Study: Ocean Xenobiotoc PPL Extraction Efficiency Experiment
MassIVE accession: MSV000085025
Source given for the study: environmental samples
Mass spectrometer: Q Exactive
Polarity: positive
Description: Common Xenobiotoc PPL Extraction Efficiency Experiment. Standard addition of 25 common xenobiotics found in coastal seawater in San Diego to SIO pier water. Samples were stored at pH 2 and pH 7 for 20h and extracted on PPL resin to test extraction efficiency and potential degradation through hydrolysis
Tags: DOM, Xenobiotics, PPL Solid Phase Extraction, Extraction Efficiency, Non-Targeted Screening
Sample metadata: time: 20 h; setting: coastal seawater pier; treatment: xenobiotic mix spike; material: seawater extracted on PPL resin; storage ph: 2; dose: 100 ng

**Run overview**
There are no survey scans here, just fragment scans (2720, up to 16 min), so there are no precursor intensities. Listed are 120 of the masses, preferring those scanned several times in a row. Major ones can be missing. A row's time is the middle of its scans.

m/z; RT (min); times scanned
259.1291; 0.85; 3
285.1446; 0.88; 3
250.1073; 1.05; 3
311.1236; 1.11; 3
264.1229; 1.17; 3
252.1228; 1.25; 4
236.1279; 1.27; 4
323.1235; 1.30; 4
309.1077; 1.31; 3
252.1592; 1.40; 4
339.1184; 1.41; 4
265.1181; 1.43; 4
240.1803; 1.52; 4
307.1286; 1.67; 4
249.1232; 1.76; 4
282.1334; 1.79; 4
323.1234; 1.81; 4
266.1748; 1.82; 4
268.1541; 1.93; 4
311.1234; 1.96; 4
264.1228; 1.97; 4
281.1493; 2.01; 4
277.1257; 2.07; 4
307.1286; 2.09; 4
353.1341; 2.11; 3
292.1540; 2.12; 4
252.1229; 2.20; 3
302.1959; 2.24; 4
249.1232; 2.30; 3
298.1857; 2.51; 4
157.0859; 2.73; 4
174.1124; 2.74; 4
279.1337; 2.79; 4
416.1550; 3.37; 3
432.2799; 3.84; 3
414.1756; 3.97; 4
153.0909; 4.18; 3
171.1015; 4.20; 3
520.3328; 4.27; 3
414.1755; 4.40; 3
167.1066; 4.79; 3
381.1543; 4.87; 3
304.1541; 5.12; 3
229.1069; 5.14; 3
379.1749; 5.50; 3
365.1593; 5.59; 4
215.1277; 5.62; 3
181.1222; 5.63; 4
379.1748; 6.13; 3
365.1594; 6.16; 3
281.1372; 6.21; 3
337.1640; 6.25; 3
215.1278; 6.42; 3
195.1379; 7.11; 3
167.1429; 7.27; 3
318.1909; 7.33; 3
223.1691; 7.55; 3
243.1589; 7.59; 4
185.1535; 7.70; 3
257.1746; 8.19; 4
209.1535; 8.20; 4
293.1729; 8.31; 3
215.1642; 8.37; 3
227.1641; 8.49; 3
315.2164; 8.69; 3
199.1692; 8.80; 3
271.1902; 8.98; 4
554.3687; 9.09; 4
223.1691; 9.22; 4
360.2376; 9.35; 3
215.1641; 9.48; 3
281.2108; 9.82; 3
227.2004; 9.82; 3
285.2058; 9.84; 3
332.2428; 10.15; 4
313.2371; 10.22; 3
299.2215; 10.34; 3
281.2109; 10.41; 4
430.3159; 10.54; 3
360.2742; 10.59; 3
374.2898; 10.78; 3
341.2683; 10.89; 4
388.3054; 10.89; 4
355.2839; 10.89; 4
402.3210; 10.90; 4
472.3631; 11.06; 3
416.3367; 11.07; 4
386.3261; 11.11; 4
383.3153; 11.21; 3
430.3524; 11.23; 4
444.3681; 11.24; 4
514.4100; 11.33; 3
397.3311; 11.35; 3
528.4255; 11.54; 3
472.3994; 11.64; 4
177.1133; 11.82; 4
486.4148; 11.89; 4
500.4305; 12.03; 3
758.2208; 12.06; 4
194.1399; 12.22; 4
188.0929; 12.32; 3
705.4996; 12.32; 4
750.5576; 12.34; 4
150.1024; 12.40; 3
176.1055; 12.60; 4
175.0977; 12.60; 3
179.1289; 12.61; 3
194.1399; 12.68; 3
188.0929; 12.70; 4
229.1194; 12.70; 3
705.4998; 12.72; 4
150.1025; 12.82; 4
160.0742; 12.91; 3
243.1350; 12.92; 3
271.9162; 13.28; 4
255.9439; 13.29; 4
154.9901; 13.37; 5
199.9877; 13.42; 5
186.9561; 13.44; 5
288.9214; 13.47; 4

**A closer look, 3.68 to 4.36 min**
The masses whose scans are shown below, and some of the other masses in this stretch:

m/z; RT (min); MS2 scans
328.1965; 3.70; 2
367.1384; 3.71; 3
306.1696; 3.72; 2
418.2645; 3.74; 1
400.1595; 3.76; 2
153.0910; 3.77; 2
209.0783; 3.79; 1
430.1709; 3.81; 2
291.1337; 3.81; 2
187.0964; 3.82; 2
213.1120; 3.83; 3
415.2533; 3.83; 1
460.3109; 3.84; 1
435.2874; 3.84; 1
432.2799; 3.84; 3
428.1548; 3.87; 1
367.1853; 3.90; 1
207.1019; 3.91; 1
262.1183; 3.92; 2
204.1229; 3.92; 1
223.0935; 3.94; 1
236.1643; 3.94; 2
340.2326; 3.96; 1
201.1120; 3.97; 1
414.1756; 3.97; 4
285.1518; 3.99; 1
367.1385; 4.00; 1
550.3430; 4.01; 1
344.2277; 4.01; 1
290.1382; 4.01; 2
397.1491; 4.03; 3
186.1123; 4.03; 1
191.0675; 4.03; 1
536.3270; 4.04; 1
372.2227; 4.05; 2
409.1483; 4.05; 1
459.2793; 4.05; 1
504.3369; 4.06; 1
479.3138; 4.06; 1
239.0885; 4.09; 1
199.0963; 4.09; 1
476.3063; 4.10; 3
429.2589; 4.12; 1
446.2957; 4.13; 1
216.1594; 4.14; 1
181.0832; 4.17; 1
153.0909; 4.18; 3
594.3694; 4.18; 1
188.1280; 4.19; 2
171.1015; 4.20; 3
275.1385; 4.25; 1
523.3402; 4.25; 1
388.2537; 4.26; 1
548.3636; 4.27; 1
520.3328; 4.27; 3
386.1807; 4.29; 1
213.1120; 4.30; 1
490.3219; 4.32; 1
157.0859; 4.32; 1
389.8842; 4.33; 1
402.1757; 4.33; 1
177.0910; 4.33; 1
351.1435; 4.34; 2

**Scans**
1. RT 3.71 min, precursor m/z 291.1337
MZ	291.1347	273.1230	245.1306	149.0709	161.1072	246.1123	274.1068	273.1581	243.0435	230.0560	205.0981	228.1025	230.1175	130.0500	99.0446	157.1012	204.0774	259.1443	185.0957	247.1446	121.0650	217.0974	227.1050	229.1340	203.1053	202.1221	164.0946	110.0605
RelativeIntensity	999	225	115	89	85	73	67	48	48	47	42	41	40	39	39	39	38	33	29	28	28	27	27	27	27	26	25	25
Ion formula C15H19N2O4+; adduct and structure open.
Peaks:
  99.0446 C5H7O2+
  110.0605 C6H8NO+
  121.0650 C8H9O+
  130.0500 C5H8NO3+
  149.0709 C8H9N2O+
  157.1012 C12H13+
  161.1072 C10H13N2+
  164.0946 C9H12N2O+•
  185.0957 C13H13O+
  205.0981 C11H13N2O2+ (C4H6O2 lost)
  217.0974 C12H13N2O2+ (C3H6O2 lost)
  228.1025 C14H14NO2+ (CH5NO2 lost)
  229.1340 C14H17N2O+ (CH2O3 lost)
  230.1175 C14H16NO2+ (CH3NO2 lost)
  246.1123 C14H16NO3+ (CH3NO lost)
  247.1446 C14H19N2O2+ (CO2 lost)
  291.1347 C15H19N2O4+ precursor

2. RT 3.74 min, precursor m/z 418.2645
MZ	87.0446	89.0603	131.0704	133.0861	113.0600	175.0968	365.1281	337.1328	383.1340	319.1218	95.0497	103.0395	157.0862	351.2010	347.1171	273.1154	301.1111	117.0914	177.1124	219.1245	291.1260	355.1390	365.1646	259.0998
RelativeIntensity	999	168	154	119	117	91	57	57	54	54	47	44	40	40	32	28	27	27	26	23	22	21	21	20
C17H40NO10+; most likely C17H36O10 as [M+NH4]+. No structure assigned.
Peaks:
  87.0446 C4H7O2+
  89.0603 C4H9O2+
  95.0497 C6H7O+
  103.0395 C4H7O3+
  113.0600 C6H9O2+
  131.0704 C6H11O3+
  157.0862 C8H13O3+
  175.0968 C8H15O4+
Ranked candidates for C17H36O10 [M+NH4]+:
  COC(O)COCCOCCOCCOCCOCCOCCOCCO 17%
  not listed 83%

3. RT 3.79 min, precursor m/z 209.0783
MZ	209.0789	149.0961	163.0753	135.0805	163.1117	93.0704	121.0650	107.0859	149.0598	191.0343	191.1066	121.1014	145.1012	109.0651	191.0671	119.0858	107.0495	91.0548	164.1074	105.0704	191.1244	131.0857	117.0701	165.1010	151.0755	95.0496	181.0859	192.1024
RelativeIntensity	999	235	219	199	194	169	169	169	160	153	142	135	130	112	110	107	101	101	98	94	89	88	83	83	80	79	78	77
Tentative composition C9H14NaO4+.
Peaks:
  91.0548 C7H7+
  93.0704 C7H9+
  95.0496 C6H7O+
  105.0704 C8H9+
  107.0495 C7H7O+
  107.0859 C8H11+
  109.0651 C7H9O+
  117.0701 C9H9+
  121.0650 C8H9O+
  135.0805 C9H11O+
  149.0598 C9H9O2+
  151.0755 C9H11O2+
  209.0789 C9H14NaO4+ precursor

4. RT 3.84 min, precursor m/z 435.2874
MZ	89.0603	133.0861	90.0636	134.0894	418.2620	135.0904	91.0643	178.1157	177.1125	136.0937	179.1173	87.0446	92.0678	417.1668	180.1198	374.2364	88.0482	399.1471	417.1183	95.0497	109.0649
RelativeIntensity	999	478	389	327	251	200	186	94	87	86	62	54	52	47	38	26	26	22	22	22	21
Losses from the precursor: NH3 to 418.2620. Small ions: 89.0603 C4H9O2+, 87.0446 C4H7O2+.

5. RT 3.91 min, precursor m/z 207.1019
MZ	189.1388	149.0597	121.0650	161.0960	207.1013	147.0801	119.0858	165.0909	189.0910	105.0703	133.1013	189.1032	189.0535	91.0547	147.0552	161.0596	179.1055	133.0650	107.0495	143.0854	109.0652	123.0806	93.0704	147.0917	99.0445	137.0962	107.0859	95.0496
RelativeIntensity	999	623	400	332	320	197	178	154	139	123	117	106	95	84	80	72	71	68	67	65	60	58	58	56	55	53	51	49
Ion formula C12H15O3+; adduct and structure open.
Peaks:
  91.0547 C7H7+
  93.0704 C7H9+
  95.0496 C6H7O+
  99.0445 C5H7O2+
  105.0703 C8H9+
  107.0495 C7H7O+
  107.0859 C8H11+
  109.0652 C7H9O+ (C5H6O2 lost)
  119.0858 C9H11+ (C3H4O3 lost)
  121.0650 C8H9O+ (C4H6O2 lost)
  133.0650 C9H9O+ (C3H6O2 lost)
  137.0962 C9H13O+ (C3H2O2 lost)
  143.0854 C11H11+ (CH2O2 + H2O lost)
  147.0801 C10H11O+ (C2H4O2 lost)
  149.0597 C9H9O2+ (C3H6O lost)
  161.0596 C10H9O2+ (C2H6O lost)
  161.0960 C11H13O+ (CH2O2 lost)
  165.0909 C10H13O2+ (C2H2O lost)
  189.0910 C12H13O2+ (H2O lost)
  207.1013 C12H15O3+ precursor

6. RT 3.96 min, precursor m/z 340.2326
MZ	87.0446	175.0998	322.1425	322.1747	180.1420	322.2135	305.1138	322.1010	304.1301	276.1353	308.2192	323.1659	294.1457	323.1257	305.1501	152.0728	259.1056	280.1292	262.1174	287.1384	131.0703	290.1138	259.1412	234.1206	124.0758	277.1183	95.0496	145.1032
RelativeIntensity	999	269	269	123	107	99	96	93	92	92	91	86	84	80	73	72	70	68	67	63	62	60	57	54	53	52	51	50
Tentative composition C15H34NO7+. Another ion of the same compound would help confirm this.
Peaks:
  87.0446 C4H7O2+
  95.0496 C6H7O+
  124.0758 C7H10NO+
  131.0703 C6H11O3+
  175.0998 C11H13NO+•

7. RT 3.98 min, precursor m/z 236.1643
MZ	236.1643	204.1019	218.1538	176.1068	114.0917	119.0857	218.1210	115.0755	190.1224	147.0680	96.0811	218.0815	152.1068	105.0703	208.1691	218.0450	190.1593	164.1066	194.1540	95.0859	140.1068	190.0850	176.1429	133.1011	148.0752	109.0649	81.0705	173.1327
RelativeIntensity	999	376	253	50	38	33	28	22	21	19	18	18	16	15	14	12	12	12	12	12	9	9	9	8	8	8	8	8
Ion formula C14H22NO2+; adduct and structure open.

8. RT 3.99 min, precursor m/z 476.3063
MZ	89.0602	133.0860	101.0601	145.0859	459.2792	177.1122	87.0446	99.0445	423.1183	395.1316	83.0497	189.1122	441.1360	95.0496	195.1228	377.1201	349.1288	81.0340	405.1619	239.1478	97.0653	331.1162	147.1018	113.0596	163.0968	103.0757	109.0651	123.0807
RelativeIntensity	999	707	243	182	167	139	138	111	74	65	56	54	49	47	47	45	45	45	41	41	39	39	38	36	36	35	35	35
Likely decaethylene glycol, OCCOCCOCCOCCOCCOCCOCCOCCOCCOCCO (C20H42O11, [M+NH4]+).
Peaks:
  81.0340 C5H5O+
  83.0497 C5H7O+
  87.0446 C4H7O2+
  89.0602 C4H9O2+ (piece *CCOCCO)
  95.0496 C6H7O+
  99.0445 C5H7O2+
  101.0601 C5H9O2+
  145.0859 C7H13O3+
  177.1122 C8H17O4+ (piece *CCOCCOCCOCCO)
  189.1122 C9H17O4+
  195.1228 C8H19O5+ (piece *OCCOCCOCCOCCO)
Ranked candidates for C20H42O11 [M+NH4]+:
  decaethylene glycol, OCCOCCOCCOCCOCCOCCOCCOCCOCCOCCO 75%
  not listed 25%

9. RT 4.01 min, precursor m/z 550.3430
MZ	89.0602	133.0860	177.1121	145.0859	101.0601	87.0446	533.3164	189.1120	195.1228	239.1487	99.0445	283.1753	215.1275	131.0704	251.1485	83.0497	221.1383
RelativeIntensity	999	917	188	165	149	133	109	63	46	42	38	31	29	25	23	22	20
[M+NH4]+ of C23H48O13; a weak lead is OCCOCCOCCOCC(COCCOCCO)(COCCOCCO)COCCOCCO or something close to it.
Peaks:
  87.0446 C4H7O2+
  89.0602 C4H9O2+
  101.0601 C5H9O2+
  145.0859 C7H13O3+
  177.1121 C8H17O4+
  189.1120 C9H17O4+
  195.1228 C8H19O5+
  239.1487 C10H23O6+

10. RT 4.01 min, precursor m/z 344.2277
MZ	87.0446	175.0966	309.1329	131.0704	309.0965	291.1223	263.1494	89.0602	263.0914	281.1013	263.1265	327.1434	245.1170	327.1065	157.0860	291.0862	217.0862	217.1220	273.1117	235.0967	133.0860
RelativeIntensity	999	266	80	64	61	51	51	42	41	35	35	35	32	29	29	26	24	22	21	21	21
[M+NH4]+ of C14H30O8; a weak lead is heptaethylene glycol, OCCOCCOCCOCCOCCOCCOCCO or something close to it.
Peaks:
  87.0446 C4H7O2+
  89.0602 C4H9O2+
  131.0704 C6H11O3+
  175.0966 C8H15O4+
  263.1494 C12H23O6+
Ranked candidates for C14H30O8 [M+NH4]+:
  heptaethylene glycol, OCCOCCOCCOCCOCCOCCOCCO 34%
  not listed 66%

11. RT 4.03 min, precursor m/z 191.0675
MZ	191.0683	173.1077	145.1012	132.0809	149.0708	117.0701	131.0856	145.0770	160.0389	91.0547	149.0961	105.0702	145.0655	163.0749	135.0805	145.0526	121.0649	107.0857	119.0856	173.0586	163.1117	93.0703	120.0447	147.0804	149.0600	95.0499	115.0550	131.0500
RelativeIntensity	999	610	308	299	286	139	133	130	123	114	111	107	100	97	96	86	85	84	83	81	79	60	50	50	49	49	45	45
Ion formula C9H12NaO3+; adduct and structure open. Another ion of the same compound would help confirm this.

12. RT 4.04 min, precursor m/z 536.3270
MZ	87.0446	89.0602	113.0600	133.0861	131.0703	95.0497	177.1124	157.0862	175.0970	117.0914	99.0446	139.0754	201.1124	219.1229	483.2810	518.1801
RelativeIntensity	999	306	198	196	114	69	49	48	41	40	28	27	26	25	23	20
C22H50NO13+; most likely C22H46O13 as [M+NH4]+. No structure assigned. Likely class: Organooxygen compounds.
Peaks:
  87.0446 C4H7O2+
  89.0602 C4H9O2+
  95.0497 C6H7O+
  113.0600 C6H9O2+
  117.0914 C6H13O2+
  131.0703 C6H11O3+
  157.0862 C8H13O3+
  175.0970 C8H15O4+
  177.1124 C8H17O4+

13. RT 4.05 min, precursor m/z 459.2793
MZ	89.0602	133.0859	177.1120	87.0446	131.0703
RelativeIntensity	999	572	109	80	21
Elutes with scan 8, and the two masses fit one molecule, C20H42O11, as [M+NH4]+ there and [M+H]+ here. C20H42O11, seen as [M+H]+; assigned to decaethylene glycol, OCCOCCOCCOCCOCCOCCOCCOCCOCCOCCO.
Peaks:
  87.0446 C4H7O2+
  89.0602 C4H9O2+ (piece *CCOCCO)
  177.1120 C8H17O4+ (piece *CCOCCOCCOCCO)
Ranked candidates for C20H42O11 [M+H]+:
  decaethylene glycol, OCCOCCOCCOCCOCCOCCOCCOCCOCCOCCO 92%
  not listed 8%

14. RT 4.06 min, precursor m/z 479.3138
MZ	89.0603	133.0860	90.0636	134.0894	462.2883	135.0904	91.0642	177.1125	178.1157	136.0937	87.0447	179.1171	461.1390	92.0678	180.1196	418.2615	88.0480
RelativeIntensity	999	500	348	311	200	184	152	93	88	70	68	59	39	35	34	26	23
Losses from the precursor: NH3 to 462.2883. Small ions: 89.0603 C4H9O2+, 87.0447 C4H7O2+.

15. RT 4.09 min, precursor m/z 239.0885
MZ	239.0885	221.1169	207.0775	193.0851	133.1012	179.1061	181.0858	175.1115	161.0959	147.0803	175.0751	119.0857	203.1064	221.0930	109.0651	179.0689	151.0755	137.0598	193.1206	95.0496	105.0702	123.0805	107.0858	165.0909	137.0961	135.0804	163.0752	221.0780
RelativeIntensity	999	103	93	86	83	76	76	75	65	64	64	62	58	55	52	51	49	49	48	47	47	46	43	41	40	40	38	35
Ion formula C10H16NaO5+; adduct and structure open. Another ion of the same compound would help confirm this.
Peaks:
  95.0496 C6H7O+
  105.0702 C8H9+
  107.0858 C8H11+
  109.0651 C7H9O+
  119.0857 C9H11+
  135.0804 C9H11O+
  137.0598 C8H9O2+
  137.0961 C9H13O+
  147.0803 C10H11O+
  151.0755 C9H11O2+
  163.0752 C10H11O2+
  165.0909 C10H13O2+
  179.0689 C8H12NaO3+ (C2H4O2 lost)
  181.0858 C10H13O3+
  221.0780 C10H14NaO4+ (H2O lost)
  239.0885 C10H16NaO5+ precursor

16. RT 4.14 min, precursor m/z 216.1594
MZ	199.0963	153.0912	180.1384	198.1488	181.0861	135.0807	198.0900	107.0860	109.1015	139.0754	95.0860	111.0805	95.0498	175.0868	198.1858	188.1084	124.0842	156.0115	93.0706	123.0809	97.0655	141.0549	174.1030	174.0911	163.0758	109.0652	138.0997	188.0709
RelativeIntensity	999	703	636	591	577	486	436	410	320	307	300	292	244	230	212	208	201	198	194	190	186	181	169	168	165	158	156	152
Tentative composition C11H22NO3+.
Peaks:
  93.0706 C7H9+
  95.0498 C6H7O+
  95.0860 C7H11+
  97.0655 C6H9O+
  107.0860 C8H11+
  109.0652 C7H9O+
  109.1015 C8H13+
  111.0805 C7H11O+
  135.0807 C9H11O+
  139.0754 C8H11O2+
  153.0912 C9H13O2+
  180.1384 C11H18NO+ (2 H2O lost)
  198.1488 C11H20NO2+ (H2O lost)

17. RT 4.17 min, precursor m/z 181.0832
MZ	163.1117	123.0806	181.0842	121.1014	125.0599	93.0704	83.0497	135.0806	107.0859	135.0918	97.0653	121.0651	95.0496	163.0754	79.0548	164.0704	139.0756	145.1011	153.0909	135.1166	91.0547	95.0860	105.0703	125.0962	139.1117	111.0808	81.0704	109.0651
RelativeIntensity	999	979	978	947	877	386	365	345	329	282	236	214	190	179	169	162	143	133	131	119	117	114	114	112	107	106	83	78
Tentative composition C8H14NaO3+.
Peaks:
  79.0548 C6H7+
  81.0704 C6H9+
  83.0497 C5H7O+ (C3H7NaO2 lost)
  91.0547 C7H7+
  93.0704 C7H9+
  95.0496 C6H7O+
  95.0860 C7H11+ (CH3NaO3 lost)
  97.0653 C6H9O+ (C2H5NaO2 lost)
  105.0703 C8H9+
  107.0859 C8H11+
  109.0651 C7H9O+
  111.0808 C7H11O+ (CH3NaO2 lost)
  121.0651 C8H9O+
  125.0599 C7H9O2+
  139.0756 C8H11O2+
  181.0842 C8H14NaO3+ precursor

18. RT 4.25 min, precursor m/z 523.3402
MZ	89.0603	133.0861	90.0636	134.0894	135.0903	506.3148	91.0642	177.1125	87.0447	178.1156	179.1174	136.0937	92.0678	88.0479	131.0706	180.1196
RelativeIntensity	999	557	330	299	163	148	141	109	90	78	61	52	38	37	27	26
Losses from the precursor: NH3 to 506.3148. Small ions: 89.0603 C4H9O2+, 87.0447 C4H7O2+.

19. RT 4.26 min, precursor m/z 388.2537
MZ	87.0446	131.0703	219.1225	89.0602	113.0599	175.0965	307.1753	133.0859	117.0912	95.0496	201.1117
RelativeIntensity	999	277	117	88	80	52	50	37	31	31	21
[M+NH4]+ of C16H34O9; a weak lead is Octaethylene glycol, OCCOCCOCCOCCOCCOCCOCCOCCO or something close to it. Likely class: Organooxygen compounds.
Peaks:
  87.0446 C4H7O2+
  89.0602 C4H9O2+
  113.0599 C6H9O2+
  131.0703 C6H11O3+
  175.0965 C8H15O4+
  307.1753 C14H27O7+
Ranked candidates for C16H34O9 [M+NH4]+:
  Octaethylene glycol, OCCOCCOCCOCCOCCOCCOCCOCCO 33%
  not listed 67%

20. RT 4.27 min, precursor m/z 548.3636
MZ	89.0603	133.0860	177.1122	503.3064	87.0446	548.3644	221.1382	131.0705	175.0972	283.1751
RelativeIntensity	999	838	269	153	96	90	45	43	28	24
C24H54NO12+; most likely C24H50O12 as [M+NH4]+. No structure assigned.
Peaks:
  87.0446 C4H7O2+
  89.0603 C4H9O2+
  131.0705 C6H11O3+
  177.1122 C8H17O4+
  221.1382 C10H21O5+
  503.3064 C22H47O12+ (C2H7N lost)
  548.3644 C24H54NO12+ precursor
Ranked candidates for C24H50O12 [M+NH4]+:
  CCOCCOCCOCCOCCOCCOCCOCCOCCOCCOCCOCCO (in silico) 13%
  not listed 87%

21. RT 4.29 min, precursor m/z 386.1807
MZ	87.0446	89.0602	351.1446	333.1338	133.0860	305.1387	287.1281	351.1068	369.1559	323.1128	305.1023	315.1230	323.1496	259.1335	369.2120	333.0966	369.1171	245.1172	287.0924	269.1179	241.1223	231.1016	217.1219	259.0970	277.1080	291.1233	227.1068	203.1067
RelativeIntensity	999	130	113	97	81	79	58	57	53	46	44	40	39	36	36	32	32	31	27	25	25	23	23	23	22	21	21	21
C18H28NO8+; most likely C18H24O8 as [M+NH4]+. No structure assigned.
Peaks:
  87.0446 C4H7O2+
  89.0602 C4H9O2+
  287.1281 C17H19O4+
  305.1023 C16H17O6+
  305.1387 C17H21O5+
  323.1128 C16H19O7+
  333.1338 C18H21O6+ (2 H2O + NH3 lost)
  351.1446 C18H23O7+ (H2O + NH3 lost)
  369.1559 C18H25O8+ (NH3 lost)

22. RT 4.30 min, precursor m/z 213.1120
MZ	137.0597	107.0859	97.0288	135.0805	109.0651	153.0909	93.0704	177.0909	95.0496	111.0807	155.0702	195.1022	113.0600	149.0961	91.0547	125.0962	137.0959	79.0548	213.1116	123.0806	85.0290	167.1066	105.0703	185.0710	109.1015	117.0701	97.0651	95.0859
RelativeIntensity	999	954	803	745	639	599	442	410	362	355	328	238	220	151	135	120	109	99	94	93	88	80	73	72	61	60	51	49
C11H17O4+; most likely C11H16O4 as [M+H]+. No structure assigned.
Peaks:
  79.0548 C6H7+
  85.0290 C4H5O2+
  91.0547 C7H7+
  93.0704 C7H9+
  95.0496 C6H7O+
  95.0859 C7H11+
  97.0288 C5H5O2+
  97.0651 C6H9O+
  105.0703 C8H9+
  107.0859 C8H11+
  109.0651 C7H9O+
  109.1015 C8H13+
  111.0807 C7H11O+
  113.0600 C6H9O2+
  117.0701 C9H9+
  125.0962 C8H13O+ (C3H4O3 lost)
  135.0805 C9H11O+ (C2H6O3 lost)
  137.0597 C8H9O2+ (C3H8O2 lost)
  137.0959 C9H13O+ (C2H4O3 lost)
  149.0961 C10H13O+ (CH2O2 + H2O lost)
  153.0909 C9H13O2+ (C2H4O2 lost)
  155.0702 C8H11O3+ (C3H6O lost)
  167.1066 C10H15O2+ (CH2O2 lost)
  177.0909 C11H13O2+ (2 H2O lost)
  195.1022 C11H15O3+ (H2O lost)
  213.1116 C11H17O4+ precursor

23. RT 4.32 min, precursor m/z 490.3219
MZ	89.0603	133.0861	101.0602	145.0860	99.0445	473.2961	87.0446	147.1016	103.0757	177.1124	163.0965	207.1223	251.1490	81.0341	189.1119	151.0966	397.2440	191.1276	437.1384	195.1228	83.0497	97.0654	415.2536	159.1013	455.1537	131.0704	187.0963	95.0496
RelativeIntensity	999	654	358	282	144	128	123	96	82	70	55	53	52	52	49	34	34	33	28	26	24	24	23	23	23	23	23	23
C21H48NO11+; most likely C21H44O11 as [M+NH4]+. No structure assigned.
Peaks:
  81.0341 C5H5O+
  87.0446 C4H7O2+
  89.0603 C4H9O2+
  99.0445 C5H7O2+
  101.0602 C5H9O2+
  103.0757 C5H11O2+
  145.0860 C7H13O3+
  147.1016 C7H15O3+
  163.0965 C7H15O4+
  177.1124 C8H17O4+
  189.1119 C9H17O4+
  207.1223 C9H19O5+
  251.1490 C11H23O6+
  473.2961 C21H45O11+ (NH3 lost)
Ranked candidates for C21H44O11 [M+NH4]+:
  COCCOCCOCCOCCOCCOCCOCCOCCOCCOCCO 9%
  CC(O)COCCOCCOCCOCCOCCOCCOCCOCCOCCO 4%
  not listed 87%

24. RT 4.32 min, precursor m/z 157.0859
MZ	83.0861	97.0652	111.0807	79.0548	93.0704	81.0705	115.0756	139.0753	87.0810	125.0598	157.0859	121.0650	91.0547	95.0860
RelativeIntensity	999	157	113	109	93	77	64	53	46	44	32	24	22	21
Ion formula C8H13O3+; adduct and structure open.
Peaks:
  79.0548 C6H7+ (C2H6O3 lost)
  81.0705 C6H9+ (C2H4O3 lost)
  83.0861 C6H11+ (C2H2O3 lost)
  87.0810 C5H11O+ (C3H2O2 lost)
  93.0704 C7H9+ (CH2O2 + H2O lost)
  97.0652 C6H9O+ (C2H4O2 lost)
  111.0807 C7H11O+ (CH2O2 lost)
  115.0756 C6H11O2+ (C2H2O lost)
  125.0598 C7H9O2+ (CH4O lost)
  139.0753 C8H11O2+ (H2O lost)
  157.0859 C8H13O3+ precursor

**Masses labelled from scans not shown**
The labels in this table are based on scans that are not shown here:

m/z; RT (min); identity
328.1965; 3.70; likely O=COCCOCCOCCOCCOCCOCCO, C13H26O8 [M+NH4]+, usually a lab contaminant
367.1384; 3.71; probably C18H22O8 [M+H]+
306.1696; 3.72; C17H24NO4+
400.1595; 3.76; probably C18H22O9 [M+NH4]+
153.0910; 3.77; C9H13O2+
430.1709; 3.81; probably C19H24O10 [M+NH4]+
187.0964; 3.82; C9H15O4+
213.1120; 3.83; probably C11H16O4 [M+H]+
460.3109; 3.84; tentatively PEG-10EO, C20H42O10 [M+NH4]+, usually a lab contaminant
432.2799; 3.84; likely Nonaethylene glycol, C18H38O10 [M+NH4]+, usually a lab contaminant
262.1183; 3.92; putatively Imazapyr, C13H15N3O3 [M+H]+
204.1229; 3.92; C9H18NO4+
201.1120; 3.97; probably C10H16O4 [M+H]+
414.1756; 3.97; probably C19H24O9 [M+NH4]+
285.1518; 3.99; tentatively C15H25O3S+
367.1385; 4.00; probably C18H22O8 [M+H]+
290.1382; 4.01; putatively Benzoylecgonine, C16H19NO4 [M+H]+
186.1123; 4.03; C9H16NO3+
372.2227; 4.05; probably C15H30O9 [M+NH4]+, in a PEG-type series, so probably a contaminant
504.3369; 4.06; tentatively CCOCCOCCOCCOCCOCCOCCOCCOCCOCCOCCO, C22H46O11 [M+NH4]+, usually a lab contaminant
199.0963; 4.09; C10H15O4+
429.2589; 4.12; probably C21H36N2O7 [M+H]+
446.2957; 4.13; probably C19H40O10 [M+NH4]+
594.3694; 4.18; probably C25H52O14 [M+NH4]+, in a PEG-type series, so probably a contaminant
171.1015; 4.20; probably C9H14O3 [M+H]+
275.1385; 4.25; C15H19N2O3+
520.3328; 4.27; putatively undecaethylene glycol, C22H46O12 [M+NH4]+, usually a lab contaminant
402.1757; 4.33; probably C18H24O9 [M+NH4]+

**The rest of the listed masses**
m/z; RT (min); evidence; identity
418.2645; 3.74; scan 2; probably C17H36O10 [M+NH4]+, in a PEG-type series, so probably a contaminant
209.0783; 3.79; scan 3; tentatively C9H14NaO4+
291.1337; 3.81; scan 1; C15H19N2O4+
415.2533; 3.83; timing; probably [M+H]+ of the molecule that gives 432.2799 (likely Nonaethylene glycol), usually a lab contaminant
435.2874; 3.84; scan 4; not assigned
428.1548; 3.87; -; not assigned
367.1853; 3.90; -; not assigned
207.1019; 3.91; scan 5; C12H15O3+
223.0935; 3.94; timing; probably [M+Na]+ of the molecule that gives 201.1120 (C10H16O4)
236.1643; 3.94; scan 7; probably C14H22NO2+
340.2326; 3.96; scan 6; tentatively C15H34NO7+
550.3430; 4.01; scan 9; tentatively OCCOCCOCCOCC(COCCOCCO)(COCCOCCO)COCCOCCO or an isomer, C23H48O13 [M+NH4]+, usually a lab contaminant
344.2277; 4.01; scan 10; tentatively heptaethylene glycol or an isomer, C14H30O8 [M+NH4]+, usually a lab contaminant
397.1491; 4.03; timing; probably [M+H]+ of the molecule that gives 414.1756 (C19H24O9)
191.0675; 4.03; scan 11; probably C9H12NaO3+
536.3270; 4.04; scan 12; probably C22H46O13 [M+NH4]+, in a PEG-type series, so probably a contaminant
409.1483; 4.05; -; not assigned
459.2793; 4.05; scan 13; decaethylene glycol, C20H42O11 [M+H]+, usually a lab contaminant
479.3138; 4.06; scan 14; not assigned
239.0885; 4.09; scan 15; probably C10H16NaO5+
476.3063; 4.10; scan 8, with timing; probably [M+NH4]+ of the molecule that gives 459.2793 (decaethylene glycol), usually a lab contaminant
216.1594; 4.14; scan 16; tentatively C11H22NO3+
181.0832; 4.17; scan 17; tentatively C8H14NaO3+
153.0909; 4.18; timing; probably [M+H-H2O]+ of the molecule that gives 171.1015 (C9H14O3)
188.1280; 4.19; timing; probably [M+NH4]+ of the molecule that gives 171.1015 (C9H14O3)
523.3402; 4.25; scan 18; not assigned
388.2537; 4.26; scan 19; tentatively Octaethylene glycol or an isomer, C16H34O9 [M+NH4]+, usually a lab contaminant
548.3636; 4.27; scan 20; probably C24H50O12 [M+NH4]+, in a PEG-type series, so probably a contaminant
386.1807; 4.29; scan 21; probably C18H24O8 [M+NH4]+
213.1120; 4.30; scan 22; probably C11H16O4 [M+H]+
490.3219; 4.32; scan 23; probably C21H44O11 [M+NH4]+
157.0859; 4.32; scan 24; C8H13O3+
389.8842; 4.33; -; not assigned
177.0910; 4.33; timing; probably [M+H-2H2O]+ of the molecule that gives 213.1120 (C11H16O4)
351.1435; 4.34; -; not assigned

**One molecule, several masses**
- At 3.84 min, 2 masses probably come from one molecule, likely Nonaethylene glycol (C18H38O10), usually a lab contaminant: 432.2799 [M+NH4]+ and 415.2533 [M+H]+.
- At 3.97 min, 2 masses probably come from one molecule, C10H16O4: 201.1120 [M+H]+ and 223.0935 [M+Na]+.
- At 3.97 min, 2 masses probably come from one molecule, C19H24O9: 414.1756 [M+NH4]+ and 397.1491 [M+H]+.
- At 4.05 min, 2 masses probably come from one molecule, decaethylene glycol (C20H42O11), usually a lab contaminant: 459.2793 [M+H]+ and 476.3063 [M+NH4]+.
- At 4.20 min, 3 masses probably come from one molecule, C9H14O3: 171.1015 [M+H]+, 188.1280 [M+NH4]+ and 153.0909 [M+H-H2O]+.
- At 4.30 min, 2 masses probably come from one molecule, C11H16O4: 213.1120 [M+H]+ and 177.0910 [M+H-2H2O]+.